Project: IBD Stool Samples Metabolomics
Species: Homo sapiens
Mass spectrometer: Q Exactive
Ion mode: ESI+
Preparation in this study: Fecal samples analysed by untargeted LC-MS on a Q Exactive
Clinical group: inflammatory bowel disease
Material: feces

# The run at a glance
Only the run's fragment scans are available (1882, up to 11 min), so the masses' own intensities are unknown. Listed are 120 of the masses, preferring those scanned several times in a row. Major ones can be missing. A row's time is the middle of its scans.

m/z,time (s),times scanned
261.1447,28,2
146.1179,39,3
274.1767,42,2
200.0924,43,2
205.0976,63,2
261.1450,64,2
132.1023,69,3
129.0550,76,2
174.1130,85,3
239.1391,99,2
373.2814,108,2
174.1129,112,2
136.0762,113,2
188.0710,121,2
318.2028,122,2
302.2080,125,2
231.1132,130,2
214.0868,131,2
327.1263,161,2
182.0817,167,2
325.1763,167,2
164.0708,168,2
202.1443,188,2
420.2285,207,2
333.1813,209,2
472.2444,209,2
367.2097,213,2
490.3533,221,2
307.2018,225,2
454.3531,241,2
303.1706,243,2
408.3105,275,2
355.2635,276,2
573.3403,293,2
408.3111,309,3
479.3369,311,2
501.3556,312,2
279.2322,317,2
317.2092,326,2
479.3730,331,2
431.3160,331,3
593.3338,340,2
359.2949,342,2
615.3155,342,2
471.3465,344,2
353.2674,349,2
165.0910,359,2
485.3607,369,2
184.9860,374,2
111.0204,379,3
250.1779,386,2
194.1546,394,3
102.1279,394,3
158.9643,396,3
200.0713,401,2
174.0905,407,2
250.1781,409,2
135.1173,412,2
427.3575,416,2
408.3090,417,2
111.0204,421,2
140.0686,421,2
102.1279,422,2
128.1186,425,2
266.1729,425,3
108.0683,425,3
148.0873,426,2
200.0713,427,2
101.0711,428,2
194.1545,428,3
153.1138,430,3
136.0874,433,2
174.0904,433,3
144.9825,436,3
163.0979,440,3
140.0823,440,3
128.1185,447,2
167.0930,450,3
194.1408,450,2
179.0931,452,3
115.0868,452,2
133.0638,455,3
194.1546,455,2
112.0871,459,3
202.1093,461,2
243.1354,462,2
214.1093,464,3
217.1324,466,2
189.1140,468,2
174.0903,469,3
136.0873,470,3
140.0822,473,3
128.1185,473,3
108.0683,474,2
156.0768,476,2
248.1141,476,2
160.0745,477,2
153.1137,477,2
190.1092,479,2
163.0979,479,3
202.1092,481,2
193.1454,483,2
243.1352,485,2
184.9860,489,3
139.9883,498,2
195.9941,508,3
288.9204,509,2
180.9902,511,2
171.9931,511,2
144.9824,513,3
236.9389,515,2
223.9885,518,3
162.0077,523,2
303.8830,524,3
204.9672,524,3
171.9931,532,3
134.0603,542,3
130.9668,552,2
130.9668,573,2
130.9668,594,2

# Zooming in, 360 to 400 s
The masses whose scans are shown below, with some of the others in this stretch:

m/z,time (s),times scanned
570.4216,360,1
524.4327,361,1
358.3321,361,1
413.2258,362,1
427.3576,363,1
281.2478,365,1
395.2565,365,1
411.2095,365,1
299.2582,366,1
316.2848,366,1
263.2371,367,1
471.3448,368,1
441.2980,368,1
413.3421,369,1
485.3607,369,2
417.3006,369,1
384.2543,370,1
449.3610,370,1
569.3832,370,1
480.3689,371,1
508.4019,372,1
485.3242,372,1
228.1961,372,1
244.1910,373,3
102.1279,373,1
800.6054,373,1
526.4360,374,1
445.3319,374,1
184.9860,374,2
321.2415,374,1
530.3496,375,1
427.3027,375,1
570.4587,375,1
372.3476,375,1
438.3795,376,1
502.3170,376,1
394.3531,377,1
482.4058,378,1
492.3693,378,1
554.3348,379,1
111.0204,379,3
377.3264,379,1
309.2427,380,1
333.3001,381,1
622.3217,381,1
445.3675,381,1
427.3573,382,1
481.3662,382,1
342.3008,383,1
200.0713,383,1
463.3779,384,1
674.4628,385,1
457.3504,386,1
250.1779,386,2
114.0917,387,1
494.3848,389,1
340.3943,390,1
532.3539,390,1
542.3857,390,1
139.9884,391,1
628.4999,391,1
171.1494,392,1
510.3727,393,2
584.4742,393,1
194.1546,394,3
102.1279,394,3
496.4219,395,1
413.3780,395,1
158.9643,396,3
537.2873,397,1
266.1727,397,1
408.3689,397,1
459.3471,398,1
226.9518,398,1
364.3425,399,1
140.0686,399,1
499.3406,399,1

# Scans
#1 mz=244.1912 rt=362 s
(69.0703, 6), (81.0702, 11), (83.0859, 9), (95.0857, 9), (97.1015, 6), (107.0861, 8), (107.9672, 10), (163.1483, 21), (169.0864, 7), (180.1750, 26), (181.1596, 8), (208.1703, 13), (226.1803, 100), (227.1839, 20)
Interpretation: Ion C13H26NO3+, likely [M+H]+ of C13H25NO3; structure open. Estimated probability 0.95. Class: Fatty Acyls.
Ranked candidates for C13H25NO3 [M+H]+: 13-amino-13-oxotridecanoic acid, NC(=O)CCCCCCCCCCCC(=O)O (in silico) (21%); other (79%)
Peak formulas, by exact mass: m/z 226.1803 C13H24NO2+ (H2O lost); m/z 208.1703 C13H22NO+ (2 H2O lost); m/z 181.1596 C12H21O+ (CH5NO2 lost); m/z 180.1750 C12H22N+ (CH2O2 + H2O lost); m/z 163.1483 C12H19+; m/z 107.0861 C8H11+; m/z 97.1015 C7H13+; m/z 95.0857 C7H11+; m/z 83.0859 C6H11+; m/z 81.0702 C6H9+; m/z 69.0703 C5H9+

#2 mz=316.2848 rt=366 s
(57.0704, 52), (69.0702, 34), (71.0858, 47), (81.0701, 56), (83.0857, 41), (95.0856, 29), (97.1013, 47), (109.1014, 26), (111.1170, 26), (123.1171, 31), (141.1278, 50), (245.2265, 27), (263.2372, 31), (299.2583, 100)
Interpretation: Composition C18H38NO3+; not identified further. Estimated probability 1.00. Class: Fatty Acyls.
Peak formulas, by exact mass: m/z 299.2583 C18H35O3+ (NH3 lost); m/z 263.2372 C18H31O+ (2 H2O + NH3 lost); m/z 245.2265 C18H29+; m/z 141.1278 C9H17O+; m/z 123.1171 C9H15+; m/z 111.1170 C8H15+; m/z 109.1014 C8H13+; m/z 97.1013 C7H13+; m/z 95.0856 C7H11+; m/z 83.0857 C6H11+; m/z 81.0701 C6H9+; m/z 71.0858 C5H11+; m/z 69.0702 C5H9+; m/z 57.0704 C4H9+

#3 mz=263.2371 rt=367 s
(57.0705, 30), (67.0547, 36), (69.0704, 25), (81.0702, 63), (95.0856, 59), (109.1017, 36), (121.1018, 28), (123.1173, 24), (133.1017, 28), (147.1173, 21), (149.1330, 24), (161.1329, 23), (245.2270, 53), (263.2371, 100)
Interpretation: C18H30O, seen as [M+H]+. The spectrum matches 2,4,6-Tri-tert-butylphenol, CC(C)(C)c1cc(C(C)(C)C)c(O)c(C(C)(C)C)c1 (MSI level 2). (Benzenoids > Benzene and substituted derivatives).
Peak formulas, by exact mass: m/z 263.2371 precursor; m/z 245.2270 C18H29+ (H2O lost); m/z 161.1329 C12H17+; m/z 149.1330 C11H17+; m/z 147.1173 C11H15+; m/z 133.1017 C10H13+; m/z 123.1173 C9H15+; m/z 121.1018 C9H13+; m/z 109.1017 C8H13+; m/z 95.0856 C7H11+; m/z 81.0702 C6H9+; m/z 69.0704 C5H9+; m/z 67.0547 C5H7+; m/z 57.0705 C4H9+

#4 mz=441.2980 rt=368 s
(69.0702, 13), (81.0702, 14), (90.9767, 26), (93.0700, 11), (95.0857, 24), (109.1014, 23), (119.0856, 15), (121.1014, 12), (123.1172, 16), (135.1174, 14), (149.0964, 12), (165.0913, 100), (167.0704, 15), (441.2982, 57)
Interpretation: Best ion formula, uncertain: C26H42NaO4+. Estimated probability 0.51.
Ranked candidates for C26H42O4 [M+Na]+: 11'-Carboxy-alpha-chromanol, Cc1c(C)c2c(c(C)c1O)CCC(C)(CCCC(C)CCCC(C)CCC(=O)O)O2 (29%); Cc1c(C)c2c(c(C)c1OCOCO)CCC(C)(C=CCC(C)CCCC(C)C)O2 (11%); other (60%)
Peak formulas, by exact mass: m/z 441.2982 precursor; m/z 167.0704 C9H11O3+; m/z 165.0913 C10H13O2+; m/z 149.0964 C10H13O+; m/z 135.1174 C10H15+; m/z 123.1172 C9H15+; m/z 121.1014 C9H13+; m/z 119.0856 C9H11+; m/z 109.1014 C8H13+; m/z 95.0857 C7H11+; m/z 93.0700 C7H9+; m/z 81.0702 C6H9+; m/z 69.0702 C5H9+

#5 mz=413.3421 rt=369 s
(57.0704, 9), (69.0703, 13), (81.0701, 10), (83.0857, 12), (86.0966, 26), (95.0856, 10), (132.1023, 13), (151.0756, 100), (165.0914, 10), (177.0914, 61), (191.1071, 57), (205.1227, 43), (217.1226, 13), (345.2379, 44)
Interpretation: Small ions: 165.0914 C10H13O2+, 132.1023 C6H14NO2+, 95.0856 C7H11+, 86.0966 C5H12N+, 83.0857 C6H11+, 81.0701 C6H9+, 69.0703 C5H9+, 57.0704 C4H9+. Possible markers: 86.0966 (leucine or isoleucine immonium). Formula: undetermined. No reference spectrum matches.

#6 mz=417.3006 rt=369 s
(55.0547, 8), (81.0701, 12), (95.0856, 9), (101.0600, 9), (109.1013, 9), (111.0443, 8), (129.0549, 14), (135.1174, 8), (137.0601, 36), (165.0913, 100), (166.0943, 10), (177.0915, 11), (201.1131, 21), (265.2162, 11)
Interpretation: Composition C26H41O4+; not identified further. Estimated probability 0.94. Class: Prenol lipids.
Peak formulas, by exact mass: m/z 265.2162 C17H29O2+; m/z 201.1131 C10H17O4+; m/z 177.0915 C11H13O2+; m/z 165.0913 C10H13O2+; m/z 137.0601 C8H9O2+; m/z 135.1174 C10H15+; m/z 129.0549 C6H9O3+; m/z 111.0443 C6H7O2+; m/z 109.1013 C8H13+; m/z 101.0600 C5H9O2+; m/z 95.0856 C7H11+; m/z 81.0701 C6H9+; m/z 55.0547 C4H7+

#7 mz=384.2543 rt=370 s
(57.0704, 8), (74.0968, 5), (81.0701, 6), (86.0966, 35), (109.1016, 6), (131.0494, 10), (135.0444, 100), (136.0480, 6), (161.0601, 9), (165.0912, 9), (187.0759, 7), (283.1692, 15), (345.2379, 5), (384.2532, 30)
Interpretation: Tentative: guineensine (C24H33NO3, [M+H]+), CC(C)CNC(=O)C=CC=CCCCCCCC=Cc1ccc2c(c1)OCO2, or a close isomer. Chain isomers are possible. (Benzodioxoles).
Peak formulas, by exact mass: m/z 384.2532 precursor; m/z 283.1692 C19H23O2+; m/z 187.0759 C12H11O2+; m/z 161.0601 C10H9O2+; m/z 135.0444 C8H7O2+; m/z 131.0494 C9H7O+; m/z 109.1016 C8H13+; m/z 86.0966 C5H12N+; m/z 81.0701 C6H9+; m/z 74.0968 C4H12N+; m/z 57.0704 C4H9+

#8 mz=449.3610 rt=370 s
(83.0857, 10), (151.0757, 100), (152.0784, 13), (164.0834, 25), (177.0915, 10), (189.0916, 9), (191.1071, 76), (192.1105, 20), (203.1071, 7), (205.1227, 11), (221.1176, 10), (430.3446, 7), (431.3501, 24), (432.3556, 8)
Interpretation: Best ion formula, uncertain: C28H49O4+. Estimated probability 0.56.
Peak formulas, by exact mass: m/z 221.1176 C13H17O3+; m/z 205.1227 C13H17O2+; m/z 203.1071 C13H15O2+; m/z 191.1071 C12H15O2+; m/z 189.0916 C12H13O2+; m/z 177.0915 C11H13O2+; m/z 164.0834 C10H12O2+•; m/z 151.0757 C9H11O2+; m/z 83.0857 C6H11+

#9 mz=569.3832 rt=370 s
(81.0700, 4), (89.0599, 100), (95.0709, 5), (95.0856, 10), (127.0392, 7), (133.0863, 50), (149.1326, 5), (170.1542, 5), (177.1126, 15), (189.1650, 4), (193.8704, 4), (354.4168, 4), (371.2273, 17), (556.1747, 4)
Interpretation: Small ions: 170.1542 C10H20NO+, 133.0863 C6H13O3+, 127.0392 C6H7O3+, 95.0856 C7H11+, 89.0599 C4H9O2+. Possible markers: 133.0863 (polyethylene glycol unit), 89.0599 (polyethylene glycol unit). Formula: undetermined. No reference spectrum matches.

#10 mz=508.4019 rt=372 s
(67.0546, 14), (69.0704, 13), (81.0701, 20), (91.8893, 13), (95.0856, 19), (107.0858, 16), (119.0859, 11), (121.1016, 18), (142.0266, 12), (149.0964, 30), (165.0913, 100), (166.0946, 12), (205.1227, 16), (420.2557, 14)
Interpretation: Small ions: 149.0964 C10H13O+, 121.1016 C9H13+, 119.0859 C9H11+, 107.0858 C8H11+, 95.0856 C7H11+, 81.0701 C6H9+, 69.0704 C5H9+, 67.0546 C5H7+. Ranked ion formulas (unconfirmed): C30H54NO5+ 0.28. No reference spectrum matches.

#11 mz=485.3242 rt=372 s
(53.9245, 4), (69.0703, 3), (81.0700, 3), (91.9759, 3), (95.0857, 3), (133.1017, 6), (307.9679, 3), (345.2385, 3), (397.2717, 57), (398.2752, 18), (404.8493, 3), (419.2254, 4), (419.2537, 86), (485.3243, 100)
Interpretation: Composition C28H46NaO5+; not identified further. This scan alone may not settle the call.

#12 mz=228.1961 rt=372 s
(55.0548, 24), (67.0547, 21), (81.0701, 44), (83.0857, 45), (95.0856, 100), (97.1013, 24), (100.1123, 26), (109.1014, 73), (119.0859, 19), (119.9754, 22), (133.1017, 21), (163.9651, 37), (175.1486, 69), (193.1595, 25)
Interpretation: Composition C13H26NO2+; not identified further. Estimated probability 1.00. Class: Fatty Acyls.
Peak formulas, by exact mass: m/z 193.1595 C13H21O+ (H2O + NH3 lost); m/z 175.1486 C13H19+ (2 H2O + NH3 lost); m/z 133.1017 C10H13+; m/z 119.0859 C9H11+; m/z 109.1014 C8H13+; m/z 100.1123 C6H14N+; m/z 97.1013 C7H13+; m/z 95.0856 C7H11+; m/z 83.0857 C6H11+; m/z 81.0701 C6H9+; m/z 67.0547 C5H7+; m/z 55.0548 C4H7+

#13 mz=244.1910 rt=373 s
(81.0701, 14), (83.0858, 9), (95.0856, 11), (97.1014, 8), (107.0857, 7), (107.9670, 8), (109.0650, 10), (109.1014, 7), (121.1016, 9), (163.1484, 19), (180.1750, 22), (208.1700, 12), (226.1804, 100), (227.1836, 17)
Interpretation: Ion C13H26NO3+, likely [M+H]+ of C13H25NO3; structure open. Estimated probability 0.94. Class: Fatty Acyls.
Ranked candidates for C13H25NO3 [M+H]+: 13-amino-13-oxotridecanoic acid, NC(=O)CCCCCCCCCCCC(=O)O (in silico) (21%); other (79%)
Peak formulas, by exact mass: m/z 226.1804 C13H24NO2+ (H2O lost); m/z 208.1700 C13H22NO+ (2 H2O lost); m/z 180.1750 C12H22N+ (CH2O2 + H2O lost); m/z 163.1484 C12H19+; m/z 121.1016 C9H13+; m/z 109.1014 C8H13+; m/z 109.0650 C7H9O+; m/z 107.0857 C8H11+; m/z 97.1014 C7H13+; m/z 95.0856 C7H11+; m/z 83.0858 C6H11+; m/z 81.0701 C6H9+

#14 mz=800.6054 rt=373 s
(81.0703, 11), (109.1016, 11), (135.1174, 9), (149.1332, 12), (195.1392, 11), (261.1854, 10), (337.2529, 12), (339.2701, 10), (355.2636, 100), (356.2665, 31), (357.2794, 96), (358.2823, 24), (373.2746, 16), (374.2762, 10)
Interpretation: [M+NH4]+ of C48H78O8; a weak lead is CC(CCC(=O)O)C1CCC2C3C(O)CC4CC(OC(=O)CCC(C)C5CCC6C7C(O)CC8CC(O)CCC8(C)C7CC(O)C56C)CCC4(C)C3CCC12C or something close to it. Estimated probability 0.51. Class: Steroids and steroid derivatives.
Ranked candidates for C48H78O8 [M+NH4]+: CC(CCC(=O)O)C1CCC2C3C(O)CC4CC(OC(=O)CCC(C)C5CCC6C7C(O)CC8CC(O)CCC8(C)C7CC(O)C56C)CCC4(C)C3CCC12C (20%); CC(CCC(=O)OC1CCC2(C)C(C1)CC(O)C1C2CC(O)C2(C)C(C(C)CCC(=O)O)CCC12)C1CCC2C3C(O)CC4CC(O)CCC4(C)C3CCC12C (11%); CC(CCC(=O)OC1CCC2(C)C(C1)CC(O)C1C2CC(O)C2(C)C(C(C)CCC(=O)O)CCC12)C1CCC2C3CCC4CC(O)CCC4(C)C3CC(O)C12C (5%); other (64%)
Peak formulas, by exact mass: m/z 373.2746 C24H37O3+; m/z 357.2794 C24H37O2+; m/z 355.2636 C24H35O2+; m/z 339.2701 C24H35O+; m/z 337.2529 C24H33O+; m/z 261.1854 C17H25O2+; m/z 195.1392 C12H19O2+; m/z 149.1332 C11H17+; m/z 135.1174 C10H15+; m/z 109.1016 C8H13+; m/z 81.0703 C6H9+

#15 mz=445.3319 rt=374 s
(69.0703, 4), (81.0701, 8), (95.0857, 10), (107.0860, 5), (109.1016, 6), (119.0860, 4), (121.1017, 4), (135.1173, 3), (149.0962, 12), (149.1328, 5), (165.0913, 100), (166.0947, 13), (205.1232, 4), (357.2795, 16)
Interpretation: Best ion formula, uncertain: C28H45O4+. Estimated probability 0.80.
Peak formulas, by exact mass: m/z 357.2795 C24H37O2+ (C4H8O2 lost); m/z 165.0913 C10H13O2+; m/z 149.1328 C11H17+; m/z 149.0962 C10H13O+; m/z 109.1016 C8H13+; m/z 107.0860 C8H11+; m/z 95.0857 C7H11+; m/z 81.0701 C6H9+

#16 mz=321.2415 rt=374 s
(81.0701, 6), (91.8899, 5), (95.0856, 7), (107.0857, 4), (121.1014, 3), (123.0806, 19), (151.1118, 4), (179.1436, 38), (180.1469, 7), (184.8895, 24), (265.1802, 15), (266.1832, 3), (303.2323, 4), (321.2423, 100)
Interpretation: Composition C20H33O3+; not identified further. Estimated probability 1.00.
Peak formulas, by exact mass: m/z 321.2423 precursor; m/z 303.2323 C20H31O2+ (H2O lost); m/z 265.1802 C16H25O3+ (C4H8 lost); m/z 179.1436 C12H19O+; m/z 151.1118 C10H15O+; m/z 123.0806 C8H11O+; m/z 121.1014 C9H13+; m/z 107.0857 C8H11+; m/z 95.0856 C7H11+; m/z 81.0701 C6H9+

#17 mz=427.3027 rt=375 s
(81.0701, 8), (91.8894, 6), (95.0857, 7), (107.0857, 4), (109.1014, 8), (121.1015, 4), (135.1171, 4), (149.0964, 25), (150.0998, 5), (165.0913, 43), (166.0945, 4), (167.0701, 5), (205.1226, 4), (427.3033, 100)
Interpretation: Small ions: 149.0964 C10H13O+, 135.1171 C10H15+, 121.1015 C9H13+, 109.1014 C8H13+, 107.0857 C8H11+, 95.0857 C7H11+, 81.0701 C6H9+. Formula: undetermined. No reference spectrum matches.

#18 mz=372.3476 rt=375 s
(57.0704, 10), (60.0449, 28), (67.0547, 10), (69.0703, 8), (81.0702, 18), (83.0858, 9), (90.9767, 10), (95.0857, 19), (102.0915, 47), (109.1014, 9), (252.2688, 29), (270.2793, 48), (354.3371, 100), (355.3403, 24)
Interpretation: Probably Cer 22:0;O2, C22H45NO3, as [M+H]+. Estimated probability 0.72.
Peak formulas, by exact mass: m/z 354.3371 C22H44NO2+ (H2O lost); m/z 270.2793 C17H36NO+; m/z 252.2688 C17H34N+; m/z 109.1014 C8H13+; m/z 102.0915 C5H12NO+; m/z 95.0857 C7H11+; m/z 83.0858 C6H11+; m/z 81.0702 C6H9+; m/z 69.0703 C5H9+; m/z 67.0547 C5H7+; m/z 60.0449 C2H6NO+; m/z 57.0704 C4H9+

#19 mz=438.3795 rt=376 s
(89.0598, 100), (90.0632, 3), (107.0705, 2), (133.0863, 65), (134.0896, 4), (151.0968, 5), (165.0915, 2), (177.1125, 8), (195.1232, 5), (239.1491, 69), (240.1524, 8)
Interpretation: Ion C23H52NO6+, likely [M+NH4]+ of C23H48O6; structure open. Estimated probability 0.94. Class: Organooxygen compounds.
Ranked candidates for C23H48O6 [M+NH4]+: 2-[2-[2-[2-(2-tridecoxyethoxy)ethoxy]ethoxy]ethoxy]ethanol, CCCCCCCCCCCCCOCCOCCOCCOCCOCCO (22%); CCCCCCCCCCCC(C)OCCOCCOCCOCCOCCO (in silico) (5%); other (73%)
Peak formulas, by exact mass: m/z 239.1491 C10H23O6+; m/z 195.1232 C8H19O5+; m/z 151.0968 C6H15O4+

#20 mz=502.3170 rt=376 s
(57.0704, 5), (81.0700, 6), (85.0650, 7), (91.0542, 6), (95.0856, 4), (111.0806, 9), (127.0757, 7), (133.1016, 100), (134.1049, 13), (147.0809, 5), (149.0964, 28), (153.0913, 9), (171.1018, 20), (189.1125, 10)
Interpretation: C29H40O6, [M+NH4]+: C1(C(O)CO)OC(c2ccc(CCC)cc2)OC2C(CCC)OC(c3ccc(CCC)cc3)OC12 or an isomer (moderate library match). (Benzenoids > Benzene and substituted derivatives).
Peak formulas, by exact mass: m/z 189.1125 C9H17O4+; m/z 171.1018 C9H15O3+; m/z 153.0913 C9H13O2+; m/z 149.0964 C10H13O+; m/z 147.0809 C10H11O+; m/z 133.1016 C10H13+; m/z 91.0542 C7H7+; m/z 85.0650 C5H9O+

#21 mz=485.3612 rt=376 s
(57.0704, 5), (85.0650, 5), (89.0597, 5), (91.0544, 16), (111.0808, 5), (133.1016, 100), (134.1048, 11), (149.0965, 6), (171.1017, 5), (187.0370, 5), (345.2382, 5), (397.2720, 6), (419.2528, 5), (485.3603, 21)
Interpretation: Small ions: 171.1017 C9H15O3+, 149.0965 C10H13O+, 133.1016 C10H13+, 91.0544 C7H7+, 85.0650 C5H9O+. Possible markers: 91.0544 (benzyl or tropylium). Formula: undetermined. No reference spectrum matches.

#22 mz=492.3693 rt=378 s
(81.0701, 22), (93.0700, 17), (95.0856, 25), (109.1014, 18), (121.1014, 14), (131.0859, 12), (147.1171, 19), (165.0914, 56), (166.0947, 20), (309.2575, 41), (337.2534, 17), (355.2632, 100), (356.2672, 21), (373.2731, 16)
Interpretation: Small ions: 147.1171 C11H15+, 131.0859 C10H11+, 121.1014 C9H13+, 109.1014 C8H13+, 95.0856 C7H11+, 93.0700 C7H9+, 81.0701 C6H9+. Formula: undetermined. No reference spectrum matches.

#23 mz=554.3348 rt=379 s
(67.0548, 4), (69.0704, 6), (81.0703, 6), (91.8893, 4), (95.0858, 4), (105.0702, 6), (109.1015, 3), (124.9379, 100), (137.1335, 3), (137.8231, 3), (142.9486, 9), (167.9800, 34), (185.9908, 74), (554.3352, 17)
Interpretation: Small ions: 105.0702 C8H9+, 81.0703 C6H9+, 69.0704 C5H9+. Formula: undetermined. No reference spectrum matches.

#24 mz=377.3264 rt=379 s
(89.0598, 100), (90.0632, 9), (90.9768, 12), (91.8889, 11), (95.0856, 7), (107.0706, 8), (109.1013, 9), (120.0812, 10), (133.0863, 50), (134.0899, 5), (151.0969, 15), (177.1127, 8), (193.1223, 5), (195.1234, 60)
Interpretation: Ion C21H45O5+, likely [M+H]+ of C21H44O5; structure open. Estimated probability 0.96. Class: Organooxygen compounds.
Ranked candidates for C21H44O5 [M+H]+: 2-[2-[2-(2-tridecoxyethoxy)ethoxy]ethoxy]ethanol, CCCCCCCCCCCCCOCCOCCOCCOCCO (46%); 2-[2-[2-[2-(11-methyldodecoxy)ethoxy]ethoxy]ethoxy]ethanol, CC(C)CCCCCCCCCCOCCOCCOCCOCCO (3%); other (51%)
Peak formulas, by exact mass: m/z 195.1234 C8H19O5+; m/z 151.0969 C6H15O4+; m/z 109.1013 C8H13+; m/z 107.0706 C4H11O3+; m/z 95.0856 C7H11+

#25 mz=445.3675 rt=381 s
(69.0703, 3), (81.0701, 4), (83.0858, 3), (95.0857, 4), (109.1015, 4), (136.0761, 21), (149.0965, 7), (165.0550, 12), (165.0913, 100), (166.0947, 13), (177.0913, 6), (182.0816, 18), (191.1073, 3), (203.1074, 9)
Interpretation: Composition C29H49O3+; not identified further. Estimated probability 0.95. Class: Prenol lipids.
Peak formulas, by exact mass: m/z 203.1074 C13H15O2+; m/z 177.0913 C11H13O2+; m/z 165.0913 C10H13O2+; m/z 165.0550 C9H9O3+; m/z 149.0965 C10H13O+; m/z 95.0857 C7H11+

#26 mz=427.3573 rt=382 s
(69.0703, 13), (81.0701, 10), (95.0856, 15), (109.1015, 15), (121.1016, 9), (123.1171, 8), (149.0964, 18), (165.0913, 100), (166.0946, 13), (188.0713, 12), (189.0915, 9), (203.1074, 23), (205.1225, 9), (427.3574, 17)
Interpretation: Composition C29H47O2+; not identified further. Estimated probability 0.98. Class: Prenol lipids.
Peak formulas, by exact mass: m/z 427.3574 precursor; m/z 205.1225 C13H17O2+; m/z 203.1074 C13H15O2+; m/z 189.0915 C12H13O2+; m/z 165.0913 C10H13O2+; m/z 149.0964 C10H13O+; m/z 123.1171 C9H15+; m/z 121.1016 C9H13+; m/z 109.1015 C8H13+; m/z 95.0856 C7H11+; m/z 81.0701 C6H9+; m/z 69.0703 C5H9+

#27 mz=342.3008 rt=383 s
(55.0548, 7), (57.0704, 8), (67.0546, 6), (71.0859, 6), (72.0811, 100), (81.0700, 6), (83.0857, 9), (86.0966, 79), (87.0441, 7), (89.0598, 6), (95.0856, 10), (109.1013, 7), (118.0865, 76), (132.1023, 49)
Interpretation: [M+H]+ of C20H39NO3; a weak lead is Leu-C14:0, CCCCCCCCCCCCCC(=O)NC(CC(C)C)C(=O)O or something close to it. Estimated probability 0.69. Class: Carboxylic acids and derivatives.
Peak formulas, by exact mass: m/z 132.1023 C6H14NO2+; m/z 118.0865 C5H12NO2+; m/z 109.1013 C8H13+; m/z 95.0856 C7H11+; m/z 87.0441 C4H7O2+; m/z 86.0966 C5H12N+; m/z 83.0857 C6H11+; m/z 81.0700 C6H9+; m/z 72.0811 C4H10N+; m/z 71.0859 C5H11+; m/z 67.0546 C5H7+; m/z 57.0704 C4H9+; m/z 55.0548 C4H7+

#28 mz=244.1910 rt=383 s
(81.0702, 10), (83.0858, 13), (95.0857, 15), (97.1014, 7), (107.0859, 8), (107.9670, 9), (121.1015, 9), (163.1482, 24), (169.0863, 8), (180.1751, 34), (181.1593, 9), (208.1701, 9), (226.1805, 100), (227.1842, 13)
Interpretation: Ion C13H26NO3+, likely [M+H]+ of C13H25NO3; structure open. Estimated probability 0.96. Class: Fatty Acyls.
Ranked candidates for C13H25NO3 [M+H]+: 13-amino-13-oxotridecanoic acid, NC(=O)CCCCCCCCCCCC(=O)O (in silico) (21%); other (79%)
Peak formulas, by exact mass: m/z 226.1805 C13H24NO2+ (H2O lost); m/z 208.1701 C13H22NO+ (2 H2O lost); m/z 181.1593 C12H21O+ (CH5NO2 lost); m/z 180.1751 C12H22N+ (CH2O2 + H2O lost); m/z 163.1482 C12H19+; m/z 121.1015 C9H13+; m/z 107.0859 C8H11+; m/z 97.1014 C7H13+; m/z 95.0857 C7H11+; m/z 83.0858 C6H11+; m/z 81.0702 C6H9+

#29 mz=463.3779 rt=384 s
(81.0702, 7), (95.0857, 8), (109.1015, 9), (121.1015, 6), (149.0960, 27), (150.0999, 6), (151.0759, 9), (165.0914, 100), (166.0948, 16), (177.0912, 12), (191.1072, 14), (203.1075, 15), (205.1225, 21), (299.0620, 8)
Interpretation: Ion C29H51O4+, likely [M+H]+ of C29H50O4; structure open. Estimated probability 0.90. Class: Prenol lipids.
Peak formulas, by exact mass: m/z 205.1225 C13H17O2+; m/z 203.1075 C13H15O2+; m/z 191.1072 C12H15O2+; m/z 177.0912 C11H13O2+; m/z 165.0914 C10H13O2+; m/z 151.0759 C9H11O2+; m/z 149.0960 C10H13O+; m/z 121.1015 C9H13+; m/z 109.1015 C8H13+; m/z 95.0857 C7H11+; m/z 81.0702 C6H9+

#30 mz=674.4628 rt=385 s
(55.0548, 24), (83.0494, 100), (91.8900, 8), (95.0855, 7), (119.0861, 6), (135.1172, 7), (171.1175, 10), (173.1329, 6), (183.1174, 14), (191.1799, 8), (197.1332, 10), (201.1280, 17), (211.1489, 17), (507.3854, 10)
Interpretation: Ion C39H64NO8+, likely [M+NH4]+ of C39H60O8; structure open. Estimated probability 0.97.
Ranked candidates for C39H60O8 [M+NH4]+: CC=CC(=O)OCC12C(O)CC3(C)C(=CCC4C5(C)CCC(O)C(C)(COC(=O)C(C)=CC)C5CCC43C)C1CC(C)(C)C(O)C2O (6%); CC=C(C)C(=O)OC1C(O)C(C)(C)CC2C3=CCC4C5(C)CCC(O)C(C)(C)C5CCC4(C)C3(C)CC(OC(C)=O)C21COC(C)=O (5%); CC=C(C)C(=O)OC1C(OC(C)=O)C2(CO)C(OC(C)=O)CC3(C)C(=CCC4C5(C)CCC(O)C(C)(C)C5CCC43C)C2CC1(C)C (in silico) (5%); CC=C(C)C(=O)OC1C(OC(=O)C(C)=CC)C2(CO)C(CC1(C)C)C1=CCC3C4(C)CCC(O)C(C)C4CCC3(C)C1(C)C(O)C2O (3%); other (81%)
Peak formulas, by exact mass: m/z 507.3854 C34H51O3+; m/z 211.1489 C16H19+; m/z 201.1280 C14H17O+; m/z 197.1332 C15H17+; m/z 191.1799 C14H23+; m/z 183.1174 C14H15+; m/z 173.1329 C13H17+; m/z 171.1175 C13H15+; m/z 135.1172 C10H15+; m/z 119.0861 C9H11+; m/z 95.0855 C7H11+; m/z 83.0494 C5H7O+; m/z 55.0548 C4H7+

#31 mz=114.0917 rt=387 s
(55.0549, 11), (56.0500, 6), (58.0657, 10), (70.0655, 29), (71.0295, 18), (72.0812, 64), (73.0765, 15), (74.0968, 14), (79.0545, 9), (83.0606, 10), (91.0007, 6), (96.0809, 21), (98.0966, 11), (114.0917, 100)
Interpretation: Composition C6H12NO+; not identified further. Estimated probability 1.00.
Peak formulas, by exact mass: m/z 114.0917 precursor; m/z 96.0809 C6H10N+ (H2O lost); m/z 79.0545 C6H7+ (H2O + NH3 lost); m/z 72.0812 C4H10N+ (C2H2O lost); m/z 70.0655 C4H8N+ (C2H4O lost); m/z 58.0657 C3H8N+ (C3H4O lost); m/z 56.0500 C3H6N+ (C3H6O lost); m/z 55.0549 C4H7+ (C2H5NO lost)

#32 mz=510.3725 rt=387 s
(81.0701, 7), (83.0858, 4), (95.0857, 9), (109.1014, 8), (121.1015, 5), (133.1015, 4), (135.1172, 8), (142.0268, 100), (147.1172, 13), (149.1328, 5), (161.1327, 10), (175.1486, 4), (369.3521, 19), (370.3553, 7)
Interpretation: [M+H]+ of C29H52NO4P; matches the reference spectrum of CC(C)CCCC(C)C1CCC2C3CC=C4CC(OP(=O)(O)OCCN)CCC4(C)C3CCC12C.
Peak formulas, by exact mass: m/z 369.3521 C27H45+; m/z 175.1486 C13H19+; m/z 161.1327 C12H17+; m/z 149.1328 C11H17+; m/z 147.1172 C11H15+; m/z 142.0268 C2H9NO4P+; m/z 135.1172 C10H15+; m/z 133.1015 C10H13+; m/z 121.1015 C9H13+; m/z 109.1014 C8H13+; m/z 95.0857 C7H11+; m/z 83.0858 C6H11+; m/z 81.0701 C6H9+

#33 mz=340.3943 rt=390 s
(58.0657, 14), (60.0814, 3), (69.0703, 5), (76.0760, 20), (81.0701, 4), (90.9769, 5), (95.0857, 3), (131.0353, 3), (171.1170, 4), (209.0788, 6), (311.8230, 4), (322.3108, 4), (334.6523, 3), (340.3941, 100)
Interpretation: Small ions: 95.0857 C7H11+, 81.0701 C6H9+, 76.0760 C3H10NO+, 69.0703 C5H9+, 60.0814 C3H10N+, 58.0657 C3H8N+. Formula: undetermined. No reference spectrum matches.

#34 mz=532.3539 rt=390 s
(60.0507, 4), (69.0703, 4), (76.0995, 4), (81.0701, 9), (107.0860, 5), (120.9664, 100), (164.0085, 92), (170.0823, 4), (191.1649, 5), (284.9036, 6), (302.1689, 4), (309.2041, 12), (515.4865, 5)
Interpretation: Elutes with scan 32, and the two masses fit one molecule, C29H52NO4P, as [M+H]+ there and [M+Na]+ here. So this ion is probably C29H52NNaO4P+.

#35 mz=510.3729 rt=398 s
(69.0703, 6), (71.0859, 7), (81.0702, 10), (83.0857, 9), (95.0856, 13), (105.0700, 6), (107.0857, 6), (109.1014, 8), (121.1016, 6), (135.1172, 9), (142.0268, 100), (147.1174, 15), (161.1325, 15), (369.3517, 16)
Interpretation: Level 3: C29H52NO4P | [M+H]+ | CC(C)CCCC(C)C1CCC2C3CC=C4CC(OP(=O)(O)OCCN)CCC4(C)C3CCC12C or isomer.
Peak formulas, by exact mass: m/z 369.3517 C27H45+; m/z 161.1325 C12H17+; m/z 147.1174 C11H15+; m/z 142.0268 C2H9NO4P+; m/z 135.1172 C10H15+; m/z 121.1016 C9H13+; m/z 109.1014 C8H13+; m/z 107.0857 C8H11+; m/z 105.0700 C8H9+; m/z 95.0856 C7H11+; m/z 83.0857 C6H11+; m/z 81.0702 C6H9+; m/z 71.0859 C5H11+; m/z 69.0703 C5H9+

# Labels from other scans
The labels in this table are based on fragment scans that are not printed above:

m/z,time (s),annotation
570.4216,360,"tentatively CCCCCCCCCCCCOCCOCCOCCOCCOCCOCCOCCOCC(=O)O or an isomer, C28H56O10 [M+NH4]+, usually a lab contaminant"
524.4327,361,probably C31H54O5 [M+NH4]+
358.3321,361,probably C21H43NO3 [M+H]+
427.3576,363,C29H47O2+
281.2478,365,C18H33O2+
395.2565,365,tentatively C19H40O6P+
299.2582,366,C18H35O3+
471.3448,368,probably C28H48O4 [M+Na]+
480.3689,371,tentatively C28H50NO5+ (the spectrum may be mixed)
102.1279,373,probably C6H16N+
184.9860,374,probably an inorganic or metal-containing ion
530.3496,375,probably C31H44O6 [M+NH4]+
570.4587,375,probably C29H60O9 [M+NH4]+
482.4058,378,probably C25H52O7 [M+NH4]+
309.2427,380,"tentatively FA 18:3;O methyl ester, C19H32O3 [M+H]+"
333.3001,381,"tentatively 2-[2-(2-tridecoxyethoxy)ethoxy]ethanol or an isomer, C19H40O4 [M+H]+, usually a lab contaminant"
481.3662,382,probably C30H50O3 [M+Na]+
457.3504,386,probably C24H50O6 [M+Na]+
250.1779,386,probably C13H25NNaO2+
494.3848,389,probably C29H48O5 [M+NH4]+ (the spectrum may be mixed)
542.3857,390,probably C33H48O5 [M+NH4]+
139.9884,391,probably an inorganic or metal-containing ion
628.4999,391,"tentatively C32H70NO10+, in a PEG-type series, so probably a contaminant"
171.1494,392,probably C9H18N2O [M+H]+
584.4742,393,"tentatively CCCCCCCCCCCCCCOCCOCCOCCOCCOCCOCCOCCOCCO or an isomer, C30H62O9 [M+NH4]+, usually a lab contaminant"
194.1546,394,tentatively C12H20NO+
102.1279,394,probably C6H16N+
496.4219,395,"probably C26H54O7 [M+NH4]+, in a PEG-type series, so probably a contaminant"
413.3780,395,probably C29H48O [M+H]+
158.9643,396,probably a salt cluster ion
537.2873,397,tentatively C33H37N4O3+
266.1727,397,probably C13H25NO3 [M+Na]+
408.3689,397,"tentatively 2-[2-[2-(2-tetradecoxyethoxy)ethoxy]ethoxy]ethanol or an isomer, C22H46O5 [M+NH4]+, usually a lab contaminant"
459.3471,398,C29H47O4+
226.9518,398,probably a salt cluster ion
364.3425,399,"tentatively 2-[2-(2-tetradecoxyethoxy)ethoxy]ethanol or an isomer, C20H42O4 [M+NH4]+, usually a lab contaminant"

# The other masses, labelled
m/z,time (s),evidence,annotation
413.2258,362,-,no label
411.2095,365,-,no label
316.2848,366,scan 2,C18H38NO3+
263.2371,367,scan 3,"putatively 2,4,6-Tri-tert-butylphenol, C18H30O [M+H]+, usually a lab contaminant"
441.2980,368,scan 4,tentatively C26H42NaO4+
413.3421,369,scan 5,no label
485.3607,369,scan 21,no label
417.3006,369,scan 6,C26H41O4+
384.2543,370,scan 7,"tentatively guineensine or an isomer, C24H33NO3 [M+H]+"
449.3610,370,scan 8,tentatively C28H49O4+
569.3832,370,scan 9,no label
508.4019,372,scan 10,no label
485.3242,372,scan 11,probably C28H46NaO5+
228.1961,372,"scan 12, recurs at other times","C13H26NO2+ (perhaps background, or a peak's tail)"
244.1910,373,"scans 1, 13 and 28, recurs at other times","probably C13H25NO3 [M+H]+ (perhaps background, or a peak's tail)"
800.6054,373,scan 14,"tentatively CC(CCC(=O)O)C1CCC2C3C(O)CC4CC(OC(=O)CCC(C)C5CCC6C7C(O)CC8CC(O)CCC8(C)C7CC(O)C56C)CCC4(C)C3CCC12C or an isomer, C48H78O8 [M+NH4]+"
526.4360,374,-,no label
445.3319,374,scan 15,tentatively C28H45O4+
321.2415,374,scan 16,C20H33O3+
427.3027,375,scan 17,no label
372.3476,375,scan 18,"likely Cer 22:0;O2, C22H45NO3 [M+H]+"
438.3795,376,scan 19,probably C23H48O6 [M+NH4]+
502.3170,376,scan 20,"tentatively CCCc1ccc(C2OC(C(O)CO)C3OC(c4ccc(CCC)cc4)OC(CCC)C3O2)cc1 or an isomer, C29H40O6 [M+NH4]+"
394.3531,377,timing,probably [M+NH4]+ of the molecule that gives 377.3264 (C21H44O5)
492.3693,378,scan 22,no label
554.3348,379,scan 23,no label
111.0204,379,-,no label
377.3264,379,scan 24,probably C21H44O5 [M+H]+
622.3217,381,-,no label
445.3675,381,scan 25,C29H49O3+
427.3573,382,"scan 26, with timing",probably [M+H-2H2O]+ of the molecule that gives 463.3779 (C29H50O4)
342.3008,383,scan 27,"tentatively Leu-C14:0 or an isomer, C20H39NO3 [M+H]+"
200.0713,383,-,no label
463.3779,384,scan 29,probably C29H50O4 [M+H]+
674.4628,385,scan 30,probably C39H60O8 [M+NH4]+
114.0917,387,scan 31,C6H12NO+
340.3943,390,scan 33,no label
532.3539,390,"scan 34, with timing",probably [M+Na]+ of the molecule that gives 510.3727 (C29H52NO4P)
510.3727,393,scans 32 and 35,"putatively CC(C)CCCC(C)C1CCC2C3CC=C4CC(OP(=O)(O)OCCN)CCC4(C)C3CCC12C, C29H52NO4P [M+H]+"
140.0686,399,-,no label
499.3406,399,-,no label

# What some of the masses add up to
- At 379 s, 2 masses probably come from one molecule, C21H44O5: 377.3264 [M+H]+ and 394.3531 [M+NH4]+.
- At 384 s, 2 masses probably come from one molecule, C29H50O4: 463.3779 [M+H]+ and 427.3573 [M+H-2H2O]+.
- At 393 s, 2 masses probably come from one molecule, putatively CC(C)CCCC(C)C1CCC2C3CC=C4CC(OP(=O)(O)OCCN)CCC4(C)C3CCC12C (C29H52NO4P): 510.3727 [M+H]+ and 532.3539 [M+Na]+.